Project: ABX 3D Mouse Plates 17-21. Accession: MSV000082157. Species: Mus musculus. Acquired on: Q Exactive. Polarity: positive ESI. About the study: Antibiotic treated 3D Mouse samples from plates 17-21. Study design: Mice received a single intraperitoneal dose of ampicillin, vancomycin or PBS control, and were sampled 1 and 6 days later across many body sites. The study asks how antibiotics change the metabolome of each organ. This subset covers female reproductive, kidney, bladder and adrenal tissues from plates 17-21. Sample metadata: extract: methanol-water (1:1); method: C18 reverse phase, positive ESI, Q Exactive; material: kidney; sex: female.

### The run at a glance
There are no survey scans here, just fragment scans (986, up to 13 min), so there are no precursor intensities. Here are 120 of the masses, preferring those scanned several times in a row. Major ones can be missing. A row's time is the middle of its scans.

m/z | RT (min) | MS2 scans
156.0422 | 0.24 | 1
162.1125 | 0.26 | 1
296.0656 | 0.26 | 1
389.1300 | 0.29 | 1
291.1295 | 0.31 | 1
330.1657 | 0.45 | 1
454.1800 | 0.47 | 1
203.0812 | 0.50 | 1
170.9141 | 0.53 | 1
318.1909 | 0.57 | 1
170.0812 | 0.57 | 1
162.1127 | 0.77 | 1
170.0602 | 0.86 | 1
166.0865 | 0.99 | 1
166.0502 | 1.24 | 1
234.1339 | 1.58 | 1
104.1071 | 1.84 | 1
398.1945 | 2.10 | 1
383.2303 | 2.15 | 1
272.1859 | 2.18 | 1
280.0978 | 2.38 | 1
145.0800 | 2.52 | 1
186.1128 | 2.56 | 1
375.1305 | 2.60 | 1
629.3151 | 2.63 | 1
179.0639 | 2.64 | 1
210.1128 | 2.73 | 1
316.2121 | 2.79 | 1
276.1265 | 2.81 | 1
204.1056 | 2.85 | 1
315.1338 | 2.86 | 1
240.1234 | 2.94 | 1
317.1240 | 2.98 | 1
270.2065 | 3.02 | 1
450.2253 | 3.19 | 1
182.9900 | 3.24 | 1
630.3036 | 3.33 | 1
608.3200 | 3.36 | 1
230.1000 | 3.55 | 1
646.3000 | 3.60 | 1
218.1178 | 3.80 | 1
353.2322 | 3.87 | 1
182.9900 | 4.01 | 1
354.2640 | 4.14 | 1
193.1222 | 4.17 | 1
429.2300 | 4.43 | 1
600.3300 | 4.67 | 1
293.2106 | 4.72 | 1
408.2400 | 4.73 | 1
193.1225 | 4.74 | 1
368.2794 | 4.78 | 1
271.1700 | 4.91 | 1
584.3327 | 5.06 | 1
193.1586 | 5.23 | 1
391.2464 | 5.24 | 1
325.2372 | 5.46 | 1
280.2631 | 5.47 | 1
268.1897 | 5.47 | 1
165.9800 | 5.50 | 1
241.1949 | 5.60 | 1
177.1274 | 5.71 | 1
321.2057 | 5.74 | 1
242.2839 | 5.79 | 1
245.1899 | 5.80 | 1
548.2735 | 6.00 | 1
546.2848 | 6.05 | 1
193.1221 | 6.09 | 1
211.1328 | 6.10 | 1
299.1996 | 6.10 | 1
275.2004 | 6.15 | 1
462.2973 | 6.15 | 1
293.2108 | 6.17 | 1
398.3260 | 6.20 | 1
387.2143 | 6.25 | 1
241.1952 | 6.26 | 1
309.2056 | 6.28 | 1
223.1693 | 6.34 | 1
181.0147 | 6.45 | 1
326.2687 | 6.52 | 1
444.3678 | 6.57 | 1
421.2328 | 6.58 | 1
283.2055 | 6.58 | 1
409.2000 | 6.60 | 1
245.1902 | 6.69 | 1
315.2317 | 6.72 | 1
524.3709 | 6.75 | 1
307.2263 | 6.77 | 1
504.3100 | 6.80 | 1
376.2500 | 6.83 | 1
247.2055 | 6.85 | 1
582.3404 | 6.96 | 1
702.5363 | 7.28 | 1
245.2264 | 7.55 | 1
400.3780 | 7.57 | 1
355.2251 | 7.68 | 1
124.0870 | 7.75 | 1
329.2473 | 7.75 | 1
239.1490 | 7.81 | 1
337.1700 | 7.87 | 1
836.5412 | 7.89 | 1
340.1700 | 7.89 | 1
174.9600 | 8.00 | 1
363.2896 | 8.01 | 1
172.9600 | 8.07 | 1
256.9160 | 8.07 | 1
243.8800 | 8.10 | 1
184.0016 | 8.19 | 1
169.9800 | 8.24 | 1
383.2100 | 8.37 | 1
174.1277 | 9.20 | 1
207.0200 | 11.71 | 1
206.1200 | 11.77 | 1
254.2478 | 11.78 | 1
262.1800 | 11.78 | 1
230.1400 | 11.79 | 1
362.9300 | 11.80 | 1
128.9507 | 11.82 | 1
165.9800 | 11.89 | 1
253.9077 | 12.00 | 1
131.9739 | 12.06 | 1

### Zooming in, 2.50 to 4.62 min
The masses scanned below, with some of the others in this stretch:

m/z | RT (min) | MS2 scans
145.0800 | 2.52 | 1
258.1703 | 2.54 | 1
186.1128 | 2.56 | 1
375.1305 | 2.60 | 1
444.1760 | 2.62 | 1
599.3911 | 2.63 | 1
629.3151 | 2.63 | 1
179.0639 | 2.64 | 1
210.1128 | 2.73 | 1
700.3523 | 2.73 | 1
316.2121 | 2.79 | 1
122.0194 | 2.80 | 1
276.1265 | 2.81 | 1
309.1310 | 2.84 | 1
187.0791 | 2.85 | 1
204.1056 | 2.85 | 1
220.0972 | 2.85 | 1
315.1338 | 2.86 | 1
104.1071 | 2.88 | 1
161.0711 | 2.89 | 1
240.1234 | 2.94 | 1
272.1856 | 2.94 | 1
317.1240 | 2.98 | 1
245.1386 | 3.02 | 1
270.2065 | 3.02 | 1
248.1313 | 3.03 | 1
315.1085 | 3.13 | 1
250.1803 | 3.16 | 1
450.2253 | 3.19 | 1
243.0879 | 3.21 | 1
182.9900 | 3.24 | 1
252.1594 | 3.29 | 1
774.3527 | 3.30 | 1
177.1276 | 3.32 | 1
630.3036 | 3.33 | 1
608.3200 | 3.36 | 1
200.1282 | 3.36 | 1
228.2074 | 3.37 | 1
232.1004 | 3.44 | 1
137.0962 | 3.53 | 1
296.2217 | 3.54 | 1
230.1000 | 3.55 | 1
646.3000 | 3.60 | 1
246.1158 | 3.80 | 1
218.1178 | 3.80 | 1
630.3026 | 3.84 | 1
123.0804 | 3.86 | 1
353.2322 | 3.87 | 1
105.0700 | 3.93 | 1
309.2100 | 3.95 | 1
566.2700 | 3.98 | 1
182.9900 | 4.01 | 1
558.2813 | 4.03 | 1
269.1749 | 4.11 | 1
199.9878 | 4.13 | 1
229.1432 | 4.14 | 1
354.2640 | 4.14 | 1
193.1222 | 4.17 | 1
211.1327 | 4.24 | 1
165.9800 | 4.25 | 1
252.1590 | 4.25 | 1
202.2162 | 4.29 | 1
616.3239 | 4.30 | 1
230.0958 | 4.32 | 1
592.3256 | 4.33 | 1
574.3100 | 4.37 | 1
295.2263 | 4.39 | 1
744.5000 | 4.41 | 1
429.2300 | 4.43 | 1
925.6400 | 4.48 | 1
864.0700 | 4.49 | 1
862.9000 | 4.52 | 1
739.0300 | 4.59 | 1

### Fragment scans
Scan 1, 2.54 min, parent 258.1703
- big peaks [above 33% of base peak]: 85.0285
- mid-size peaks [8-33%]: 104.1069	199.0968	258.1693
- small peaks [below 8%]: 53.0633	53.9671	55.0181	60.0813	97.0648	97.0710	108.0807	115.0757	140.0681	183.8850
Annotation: Fragments are those of a acylcarnitine. Mass fits CAR 6:1, C13H23NO4, as [M+H]+.
Peaks:
  85.0285: C4H5O2+
  97.0648: C6H9O+
  104.1069: C5H14NO+
  199.0968: C10H15O4+
  258.1693: C13H24NO4+ (precursor)

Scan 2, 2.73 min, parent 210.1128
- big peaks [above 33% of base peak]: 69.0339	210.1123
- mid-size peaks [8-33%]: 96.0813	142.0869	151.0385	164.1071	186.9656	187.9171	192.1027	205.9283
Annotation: The ion is C11H16NO3+. (p = 0.99).
Peaks:
  69.0339: C4H5O+
  96.0813: C6H10N+
  142.0869: C7H12NO2+
  151.0385: C8H7O3+
  164.1071: C10H14NO+
  192.1027: C11H14NO2+
  210.1123: C11H16NO3+ (precursor)

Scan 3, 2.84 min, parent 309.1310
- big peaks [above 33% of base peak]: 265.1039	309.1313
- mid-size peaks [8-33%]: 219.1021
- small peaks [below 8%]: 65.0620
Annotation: The ion is C14H22NaO6+. (p = 0.91).
Peaks:
  219.1021: C13H15O3+
  265.1039: C12H18NaO5+
  309.1313: C14H22NaO6+ (precursor)

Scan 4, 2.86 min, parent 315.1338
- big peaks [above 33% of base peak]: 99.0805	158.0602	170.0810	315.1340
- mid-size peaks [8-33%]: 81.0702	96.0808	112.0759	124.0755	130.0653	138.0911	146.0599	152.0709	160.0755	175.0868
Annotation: Ion C17H19N2O4+, likely [M+H]+ of C17H18N2O4; structure open. (p = 0.86).
Peaks:
  81.0702: C6H9+
  96.0808: C6H10N+
  99.0805: C6H11O+
  112.0759: C6H10NO+
  124.0755: C7H10NO+
  130.0653: C9H8N+
  138.0911: C8H12NO+
  146.0599: C9H8NO+
  152.0709: C8H10NO2+
  158.0602: C10H8NO+
  160.0755: C10H10NO+
  170.0810: C8H12NO3+
  175.0868: C10H11N2O+
  315.1340: C17H19N2O4+ (precursor)

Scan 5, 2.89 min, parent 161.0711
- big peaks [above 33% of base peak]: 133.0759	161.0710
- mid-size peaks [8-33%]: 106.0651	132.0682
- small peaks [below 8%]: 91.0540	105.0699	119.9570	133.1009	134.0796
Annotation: Ion C9H9N2O+, likely [M+H]+ of C9H8N2O; structure open. (p = 1.00).
Structure candidates for C9H8N2O [M+H]+, most likely first:
  N-(1H-indol-3-yl)formamide, O=CNc1c[nH]c2ccccc12 (0.20)
  4-(1,3-oxazol-5-yl)aniline, Nc1ccc(-c2cnco2)cc1 (0.04)
  not listed (0.76)
Peaks:
  106.0651: C7H8N+
  132.0682: C8H8N2+•
  133.0759: C8H9N2+
  161.0710: C9H9N2O+ (precursor)

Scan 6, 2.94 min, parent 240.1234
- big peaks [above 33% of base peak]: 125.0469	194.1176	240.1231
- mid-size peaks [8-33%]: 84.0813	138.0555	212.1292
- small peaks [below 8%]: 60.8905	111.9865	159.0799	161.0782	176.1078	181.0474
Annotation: Ion C12H18NO4+, likely [M+H]+ of C12H17NO4; structure open. (p = 0.96). Class: Carboxylic acids and derivatives.
Structure candidates for C12H17NO4 [M+H]+, most likely first:
  CC(C)CC(Nc1ccc(O)c(O)c1)C(=O)O (in silico) (0.16)
  not listed (0.84)
Peaks:
  84.0813: C5H10N+
  125.0469: C6H7NO2+•
  138.0555: C7H8NO2+
  159.0799: C11H11O+
  176.1078: C11H14NO+
  194.1176: C11H16NO2+
  240.1231: C12H18NO4+ (precursor)

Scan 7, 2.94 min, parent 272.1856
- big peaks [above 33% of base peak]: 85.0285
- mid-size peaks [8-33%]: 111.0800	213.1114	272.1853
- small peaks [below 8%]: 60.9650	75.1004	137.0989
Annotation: The ion is C14H26NO4+. (p = 1.00). Class: Fatty Acyls.
Peaks:
  85.0285: C4H5O2+
  111.0800: C7H11O+
  213.1114: C11H17O4+
  272.1853: C14H26NO4+ (precursor)

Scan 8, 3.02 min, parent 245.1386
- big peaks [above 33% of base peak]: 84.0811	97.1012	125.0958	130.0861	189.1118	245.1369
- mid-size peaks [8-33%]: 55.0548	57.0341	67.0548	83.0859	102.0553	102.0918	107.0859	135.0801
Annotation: Mass differences fit C6H10O5 to 83.0859. Fragments with one fitting formula: 125.0958 C8H13O+, 107.0859 C8H11+, 102.0918 C5H12NO+, 97.1012 C7H13+, 84.0811 C5H10N+, 83.0859 C6H11+, 67.0548 C5H7+, 57.0341 C3H5O+, 55.0548 C4H7+. Possible markers: 84.0811 (lysine or pipecolate immonium).

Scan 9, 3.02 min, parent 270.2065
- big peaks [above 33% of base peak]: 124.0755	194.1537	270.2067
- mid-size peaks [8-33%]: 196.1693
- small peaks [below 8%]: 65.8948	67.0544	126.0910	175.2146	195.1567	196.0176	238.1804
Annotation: Best ion formula, uncertain: C15H28NO3+. (p = 0.56).
Peaks:
  124.0755: C7H10NO+
  126.0910: C7H12NO+
  194.1537: C12H20NO+
  196.1693: C12H22NO+
  238.1804: C14H24NO2+
  270.2067: C15H28NO3+ (precursor)

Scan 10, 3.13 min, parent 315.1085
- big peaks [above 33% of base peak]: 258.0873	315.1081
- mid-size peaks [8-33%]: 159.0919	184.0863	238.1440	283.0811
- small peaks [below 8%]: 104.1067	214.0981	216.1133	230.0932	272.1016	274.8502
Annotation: Ion C15H15N4O4+, likely [M+H]+ of C15H14N4O4; structure open. (p = 0.97). Class: Pteridines and derivatives.
Peaks:
  159.0919: C10H11N2+
  184.0863: C11H10N3+
  214.0981: C12H12N3O+
  216.1133: C12H14N3O+
  230.0932: C12H12N3O2+
  258.0873: C13H12N3O3+
  315.1081: C15H15N4O4+ (precursor)

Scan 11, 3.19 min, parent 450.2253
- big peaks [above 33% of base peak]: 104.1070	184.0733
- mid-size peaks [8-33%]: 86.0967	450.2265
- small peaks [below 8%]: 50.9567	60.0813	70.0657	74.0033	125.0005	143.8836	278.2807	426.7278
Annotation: A weak lead: PC 12:2, C20H36NO8P, [M+H]+. This scan alone may not settle the call. (p = 0.56).
Peaks:
  60.0813: C3H10N+
  70.0657: C4H8N+
  86.0967: C5H12N+
  104.1070: C5H14NO+
  125.0005: C2H6O4P+
  184.0733: C5H15NO4P+
  450.2265: C20H37NO8P+ (precursor)

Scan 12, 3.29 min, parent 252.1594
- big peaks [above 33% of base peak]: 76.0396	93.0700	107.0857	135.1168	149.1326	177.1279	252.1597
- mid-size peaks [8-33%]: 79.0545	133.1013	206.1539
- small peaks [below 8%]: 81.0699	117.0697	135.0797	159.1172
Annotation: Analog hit: *N=CC(=O)O with * = one 8:1 acyl chain | [M+H]+ | delta +54.0470 | +C4H6. Ion C14H22NO3+, neutral C14H21NO3. The scaffold is a hypothesis.
Peaks:
  76.0396: C2H6NO2+
  79.0545: C6H7+
  81.0699: C6H9+
  93.0700: C7H9+
  107.0857: C8H11+
  133.1013: C10H13+
  135.0797: C9H11O+
  135.1168: C10H15+
  149.1326: C11H17+
  159.1172: C12H15+
  177.1279: C12H17O+
  206.1539: C13H20NO+
  252.1597: C14H22NO3+ (precursor)

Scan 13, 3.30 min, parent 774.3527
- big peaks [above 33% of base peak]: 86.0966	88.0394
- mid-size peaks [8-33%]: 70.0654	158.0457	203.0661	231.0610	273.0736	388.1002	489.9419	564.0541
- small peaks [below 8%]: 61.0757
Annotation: Fragments with one fitting formula: 88.0394 C3H6NO2+, 86.0966 C5H12N+, 70.0654 C4H8N+, 61.0757 C2H9N2+. Possible markers: 86.0966 (leucine or isoleucine immonium).

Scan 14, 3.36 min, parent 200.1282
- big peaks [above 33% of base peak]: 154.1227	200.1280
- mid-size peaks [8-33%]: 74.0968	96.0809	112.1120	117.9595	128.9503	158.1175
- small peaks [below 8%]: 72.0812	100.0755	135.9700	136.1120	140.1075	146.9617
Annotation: Ion C10H18NO3+, likely [M+H]+ of C10H17NO3; structure open. (p = 0.94). Class: Carboxylic acids and derivatives.
Structure candidates for C10H17NO3 [M+H]+, most likely first:
  CC(=O)CC(C)=NC(C(=O)O)C(C)C (in silico) (0.15)
  not listed (0.85)
Peaks:
  72.0812: C4H10N+
  74.0968: C4H12N+
  96.0809: C6H10N+
  100.0755: C5H10NO+
  112.1120: C7H14N+
  136.1120: C9H14N+
  140.1075: C8H14NO+
  154.1227: C9H16NO+
  158.1175: C8H16NO2+
  200.1280: C10H18NO3+ (precursor)

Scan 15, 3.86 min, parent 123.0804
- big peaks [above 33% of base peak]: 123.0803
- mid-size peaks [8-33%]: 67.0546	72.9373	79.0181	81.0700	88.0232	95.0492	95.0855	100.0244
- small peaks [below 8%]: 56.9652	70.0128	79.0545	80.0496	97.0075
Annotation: Ion C8H11O+, likely [M+H]+ of C8H10O; structure open. (p = 0.98).
Peaks:
  67.0546: C5H7+
  79.0181: C5H3O+
  79.0545: C6H7+
  81.0700: C6H9+
  95.0492: C6H7O+
  95.0855: C7H11+
  123.0803: C8H11O+ (precursor)

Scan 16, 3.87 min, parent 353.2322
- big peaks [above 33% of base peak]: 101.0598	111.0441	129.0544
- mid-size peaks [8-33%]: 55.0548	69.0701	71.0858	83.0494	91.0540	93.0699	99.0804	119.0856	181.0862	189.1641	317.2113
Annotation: The ion is C20H33O5+. (p = 1.00).
Peaks:
  55.0548: C4H7+
  69.0701: C5H9+
  71.0858: C5H11+
  83.0494: C5H7O+
  91.0540: C7H7+
  93.0699: C7H9+
  99.0804: C6H11O+
  101.0598: C5H9O2+
  111.0441: C6H7O2+
  119.0856: C9H11+
  129.0544: C6H9O3+
  181.0862: C10H13O3+
  189.1641: C14H21+
  317.2113: C20H29O3+

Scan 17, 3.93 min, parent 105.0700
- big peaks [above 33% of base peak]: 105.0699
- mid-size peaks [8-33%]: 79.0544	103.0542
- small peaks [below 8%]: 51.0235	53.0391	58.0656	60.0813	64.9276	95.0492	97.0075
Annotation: The ion is C8H9+. (p = 1.00).
Peaks:
  53.0391: C4H5+
  79.0544: C6H7+
  105.0699: C8H9+ (precursor)

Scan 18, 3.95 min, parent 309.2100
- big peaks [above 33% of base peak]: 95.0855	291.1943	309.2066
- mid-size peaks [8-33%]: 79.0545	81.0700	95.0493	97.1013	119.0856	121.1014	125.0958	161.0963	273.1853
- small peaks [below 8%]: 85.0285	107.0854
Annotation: Fragments with one fitting formula: 121.1014 C9H13+, 119.0856 C9H11+, 107.0854 C8H11+, 97.1013 C7H13+, 95.0855 C7H11+, 95.0493 C6H7O+, 85.0285 C4H5O2+, 81.0700 C6H9+, 79.0545 C6H7+.

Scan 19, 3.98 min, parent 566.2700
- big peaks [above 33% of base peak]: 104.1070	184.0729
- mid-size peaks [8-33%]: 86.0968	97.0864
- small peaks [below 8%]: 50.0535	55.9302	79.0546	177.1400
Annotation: Best ion formula, uncertain: C25H45NO11P+. (p = 0.62).
Structure candidates for C25H44NO11P [M+H]+, most likely first:
  2-(prostaglandin G2)-glycero-3-phosphoethanolamine, CCCCCC(C=CC1C2CC(OO2)C1CC=CCCCC(=O)OC(CO)COP(=O)(O)OCCN)OO (0.27)
  not listed (0.73)
Peaks:
  79.0546: C6H7+
  86.0968: C5H12N+
  104.1070: C5H14NO+
  184.0729: C5H15NO4P+

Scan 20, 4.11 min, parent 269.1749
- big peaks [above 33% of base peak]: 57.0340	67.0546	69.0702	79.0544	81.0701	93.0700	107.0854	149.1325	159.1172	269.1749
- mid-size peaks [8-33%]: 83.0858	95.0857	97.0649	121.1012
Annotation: The ion is C15H25O4+. (p = 1.00).
Peaks:
  57.0340: C3H5O+
  67.0546: C5H7+
  69.0702: C5H9+
  79.0544: C6H7+
  81.0701: C6H9+
  83.0858: C6H11+
  93.0700: C7H9+
  95.0857: C7H11+
  97.0649: C6H9O+
  107.0854: C8H11+
  121.1012: C9H13+
  149.1325: C11H17+
  159.1172: C12H15+
  269.1749: C15H25O4+ (precursor)

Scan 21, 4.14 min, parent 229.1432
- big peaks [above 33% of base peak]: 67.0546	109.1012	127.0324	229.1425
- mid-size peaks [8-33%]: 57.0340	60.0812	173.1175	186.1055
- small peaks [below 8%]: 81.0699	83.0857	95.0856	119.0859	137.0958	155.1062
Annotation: Ion C12H21O4+, likely [M+H]+ of C12H20O4; structure open. (p = 0.94).
Peaks:
  57.0340: C3H5O+
  67.0546: C5H7+
  81.0699: C6H9+
  83.0857: C6H11+
  95.0856: C7H11+
  109.1012: C8H13+
  119.0859: C9H11+
  137.0958: C9H13O+
  173.1175: C9H17O3+
  229.1425: C12H21O4+ (precursor)

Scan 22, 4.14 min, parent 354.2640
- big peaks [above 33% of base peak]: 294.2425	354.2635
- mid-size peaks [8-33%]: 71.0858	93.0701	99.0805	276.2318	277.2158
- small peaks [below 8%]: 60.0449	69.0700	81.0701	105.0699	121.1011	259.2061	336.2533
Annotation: The ion is C20H36NO4+. (p = 1.00).
Peaks:
  60.0449: C2H6NO+
  69.0700: C5H9+
  71.0858: C5H11+
  81.0701: C6H9+
  93.0701: C7H9+
  99.0805: C6H11O+
  105.0699: C8H9+
  121.1011: C9H13+
  259.2061: C18H27O+
  276.2318: C18H30NO+
  277.2158: C18H29O2+
  294.2425: C18H32NO2+
  336.2533: C20H34NO3+
  354.2635: C20H36NO4+ (precursor)

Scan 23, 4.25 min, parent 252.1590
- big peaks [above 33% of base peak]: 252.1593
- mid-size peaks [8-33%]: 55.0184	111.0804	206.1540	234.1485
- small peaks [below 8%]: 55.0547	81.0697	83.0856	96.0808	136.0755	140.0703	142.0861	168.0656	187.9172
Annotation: Ion C14H22NO3+, likely [M+H]+ of C14H21NO3; structure open. (p = 0.81).
Peaks:
  55.0184: C3H3O+
  55.0547: C4H7+
  81.0697: C6H9+
  83.0856: C6H11+
  96.0808: C6H10N+
  111.0804: C7H11O+
  136.0755: C8H10NO+
  140.0703: C7H10NO2+
  142.0861: C7H12NO2+
  168.0656: C8H10NO3+
  206.1540: C13H20NO+
  234.1485: C14H20NO2+
  252.1593: C14H22NO3+ (precursor)

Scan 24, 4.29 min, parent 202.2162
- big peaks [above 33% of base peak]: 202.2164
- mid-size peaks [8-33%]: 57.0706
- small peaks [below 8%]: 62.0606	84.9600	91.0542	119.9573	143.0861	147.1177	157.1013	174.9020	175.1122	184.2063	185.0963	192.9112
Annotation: Best ion formula, uncertain: C12H28NO+.

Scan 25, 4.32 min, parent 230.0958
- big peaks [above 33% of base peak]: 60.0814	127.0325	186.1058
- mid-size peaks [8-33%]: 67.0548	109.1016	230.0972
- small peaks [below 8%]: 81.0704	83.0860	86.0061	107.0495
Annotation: The ion is C9H16N3O2S+. (p = 1.00). Class: Carboxylic acids and derivatives.
Peaks:
  60.0814: C3H10N+
  67.0548: C5H7+
  81.0704: C6H9+
  83.0860: C6H11+
  86.0061: C3H4NS+
  107.0495: C7H7O+
  109.1016: C8H13+
  127.0325: C5H7N2S+
  186.1058: C8H16N3S+
  230.0972: C9H16N3O2S+ (precursor)

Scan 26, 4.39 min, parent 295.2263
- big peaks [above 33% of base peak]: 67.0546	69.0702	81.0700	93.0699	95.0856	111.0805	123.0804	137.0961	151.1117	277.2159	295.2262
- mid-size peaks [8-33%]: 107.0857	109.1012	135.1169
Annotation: The ion is C18H31O3+. (p = 1.00).
Peaks:
  67.0546: C5H7+
  69.0702: C5H9+
  81.0700: C6H9+
  93.0699: C7H9+
  95.0856: C7H11+
  107.0857: C8H11+
  109.1012: C8H13+
  111.0805: C7H11O+
  123.0804: C8H11O+
  135.1169: C10H15+
  137.0961: C9H13O+
  151.1117: C10H15O+
  277.2159: C18H29O2+
  295.2262: C18H31O3+ (precursor)

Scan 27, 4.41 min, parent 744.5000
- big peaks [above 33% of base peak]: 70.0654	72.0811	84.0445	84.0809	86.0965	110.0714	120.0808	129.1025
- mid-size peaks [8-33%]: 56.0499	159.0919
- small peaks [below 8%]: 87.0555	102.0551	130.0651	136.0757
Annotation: Fragments with one fitting formula: 159.0919 C10H11N2+, 136.0757 C8H10NO+, 130.0651 C9H8N+, 129.1025 C6H13N2O+, 120.0808 C8H10N+, 110.0714 C5H8N3+, 102.0551 C4H8NO2+, 87.0555 C3H7N2O+, 86.0965 C5H12N+, 84.0809 C5H10N+, 84.0445 C4H6NO+, 72.0811 C4H10N+, 70.0654 C4H8N+, 56.0499 C3H6N+. Possible markers: 159.0919 (tryptophan immonium), 120.0808 (phenylalanine immonium), 110.0714 (histidine immonium).

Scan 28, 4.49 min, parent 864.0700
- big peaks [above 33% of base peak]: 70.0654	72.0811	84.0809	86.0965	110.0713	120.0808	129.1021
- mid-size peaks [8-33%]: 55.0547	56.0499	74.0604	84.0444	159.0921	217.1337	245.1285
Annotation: Fragments with one fitting formula: 159.0921 C10H11N2+, 129.1021 C6H13N2O+, 120.0808 C8H10N+, 110.0713 C5H8N3+, 86.0965 C5H12N+, 84.0809 C5H10N+, 84.0444 C4H6NO+, 74.0604 C3H8NO+, 72.0811 C4H10N+, 70.0654 C4H8N+, 56.0499 C3H6N+, 55.0547 C4H7+. Possible markers: 120.0808 (phenylalanine immonium), 110.0713 (histidine immonium), 86.0965 (leucine or isoleucine immonium).

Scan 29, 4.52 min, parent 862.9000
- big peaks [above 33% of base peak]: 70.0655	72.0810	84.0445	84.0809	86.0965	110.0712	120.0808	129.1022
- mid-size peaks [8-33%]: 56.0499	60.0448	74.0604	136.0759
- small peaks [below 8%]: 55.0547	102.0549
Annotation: Fragments with one fitting formula: 136.0759 C8H10NO+, 129.1022 C6H13N2O+, 120.0808 C8H10N+, 110.0712 C5H8N3+, 102.0549 C4H8NO2+, 86.0965 C5H12N+, 84.0809 C5H10N+, 84.0445 C4H6NO+, 74.0604 C3H8NO+, 72.0810 C4H10N+, 70.0655 C4H8N+, 60.0448 C2H6NO+, 56.0499 C3H6N+, 55.0547 C4H7+. Possible markers: 136.0759 (tyrosine immonium), 120.0808 (phenylalanine immonium), 110.0712 (histidine immonium).

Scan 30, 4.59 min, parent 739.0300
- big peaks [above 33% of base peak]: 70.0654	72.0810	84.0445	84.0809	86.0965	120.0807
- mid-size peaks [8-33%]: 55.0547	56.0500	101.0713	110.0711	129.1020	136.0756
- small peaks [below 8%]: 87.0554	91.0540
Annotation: Fragments with one fitting formula: 136.0756 C8H10NO+, 129.1020 C6H13N2O+, 120.0807 C8H10N+, 110.0711 C5H8N3+, 101.0713 C4H9N2O+, 91.0540 C7H7+, 87.0554 C3H7N2O+, 86.0965 C5H12N+, 84.0809 C5H10N+, 84.0445 C4H6NO+, 72.0810 C4H10N+, 70.0654 C4H8N+, 56.0500 C3H6N+, 55.0547 C4H7+. Possible markers: 136.0756 (tyrosine immonium), 120.0807 (phenylalanine immonium), 110.0711 (histidine immonium).

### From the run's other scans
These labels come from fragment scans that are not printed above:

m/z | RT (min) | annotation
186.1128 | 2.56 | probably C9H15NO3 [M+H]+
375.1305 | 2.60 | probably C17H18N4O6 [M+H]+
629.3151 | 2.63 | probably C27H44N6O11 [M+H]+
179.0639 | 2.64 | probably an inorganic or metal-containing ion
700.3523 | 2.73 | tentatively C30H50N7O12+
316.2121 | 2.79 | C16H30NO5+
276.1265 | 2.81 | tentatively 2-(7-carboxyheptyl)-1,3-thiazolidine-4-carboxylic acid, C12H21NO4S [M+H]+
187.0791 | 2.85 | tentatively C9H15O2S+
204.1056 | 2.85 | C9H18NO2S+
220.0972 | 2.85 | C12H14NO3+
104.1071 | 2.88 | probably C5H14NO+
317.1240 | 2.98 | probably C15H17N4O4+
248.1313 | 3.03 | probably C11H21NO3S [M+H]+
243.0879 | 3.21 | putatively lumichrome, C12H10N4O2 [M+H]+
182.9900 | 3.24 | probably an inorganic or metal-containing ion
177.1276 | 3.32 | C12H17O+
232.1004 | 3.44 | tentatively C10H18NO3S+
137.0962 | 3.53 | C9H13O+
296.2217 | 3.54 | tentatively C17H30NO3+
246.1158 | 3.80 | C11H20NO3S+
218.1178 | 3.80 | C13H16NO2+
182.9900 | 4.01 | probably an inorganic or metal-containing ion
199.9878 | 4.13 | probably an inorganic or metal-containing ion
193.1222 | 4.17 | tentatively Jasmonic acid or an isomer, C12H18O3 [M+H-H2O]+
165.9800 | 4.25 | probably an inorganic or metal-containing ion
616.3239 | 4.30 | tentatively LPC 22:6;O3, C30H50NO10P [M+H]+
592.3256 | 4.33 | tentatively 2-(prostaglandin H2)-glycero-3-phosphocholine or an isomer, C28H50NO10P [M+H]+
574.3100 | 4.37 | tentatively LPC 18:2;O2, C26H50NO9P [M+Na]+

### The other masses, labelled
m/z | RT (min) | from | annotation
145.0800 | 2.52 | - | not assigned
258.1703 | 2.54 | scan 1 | CAR 6:1, C13H23NO4 [M+H]+
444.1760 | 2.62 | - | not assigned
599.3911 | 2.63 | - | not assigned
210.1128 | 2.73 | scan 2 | C11H16NO3+
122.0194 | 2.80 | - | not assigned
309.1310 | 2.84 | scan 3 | C14H22NaO6+
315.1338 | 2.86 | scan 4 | probably C17H18N2O4 [M+H]+
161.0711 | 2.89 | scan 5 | probably C9H8N2O [M+H]+
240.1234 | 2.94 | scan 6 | probably C12H17NO4 [M+H]+
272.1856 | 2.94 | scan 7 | C14H26NO4+
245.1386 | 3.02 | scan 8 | not assigned
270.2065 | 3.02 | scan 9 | tentatively C15H28NO3+
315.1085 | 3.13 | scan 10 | probably C15H14N4O4 [M+H]+
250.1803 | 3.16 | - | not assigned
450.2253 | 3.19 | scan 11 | tentatively PC 12:2, C20H36NO8P [M+H]+
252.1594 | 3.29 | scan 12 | probably C14H21NO3 [M+H]+
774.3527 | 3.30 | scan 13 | not assigned
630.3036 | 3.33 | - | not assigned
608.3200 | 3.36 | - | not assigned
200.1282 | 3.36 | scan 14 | probably C10H17NO3 [M+H]+
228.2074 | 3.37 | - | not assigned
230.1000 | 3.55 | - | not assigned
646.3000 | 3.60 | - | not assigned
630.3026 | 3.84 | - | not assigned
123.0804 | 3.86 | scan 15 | probably C8H10O [M+H]+
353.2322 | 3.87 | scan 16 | C20H33O5+
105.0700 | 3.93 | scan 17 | C8H9+
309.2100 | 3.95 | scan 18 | not assigned
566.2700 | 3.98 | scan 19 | tentatively C25H45NO11P+
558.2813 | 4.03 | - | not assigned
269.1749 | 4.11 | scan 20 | C15H25O4+
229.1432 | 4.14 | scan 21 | probably C12H20O4 [M+H]+
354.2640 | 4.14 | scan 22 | C20H36NO4+
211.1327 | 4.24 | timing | probably [M+H]+ of the molecule that gives 193.1222 (tentatively Jasmonic acid or an isomer)
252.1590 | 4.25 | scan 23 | probably C14H21NO3 [M+H]+
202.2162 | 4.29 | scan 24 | tentatively C12H28NO+
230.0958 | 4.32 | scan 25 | C9H16N3O2S+
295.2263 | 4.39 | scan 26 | C18H31O3+
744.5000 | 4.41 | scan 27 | not assigned
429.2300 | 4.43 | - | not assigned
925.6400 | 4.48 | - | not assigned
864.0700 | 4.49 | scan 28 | not assigned
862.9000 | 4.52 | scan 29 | not assigned
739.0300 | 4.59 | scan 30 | not assigned

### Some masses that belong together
- At 4.17 min, 2 masses probably come from one molecule, tentatively Jasmonic acid or an isomer (C12H18O3): 193.1222 [M+H-H2O]+ and 211.1327 [M+H]+.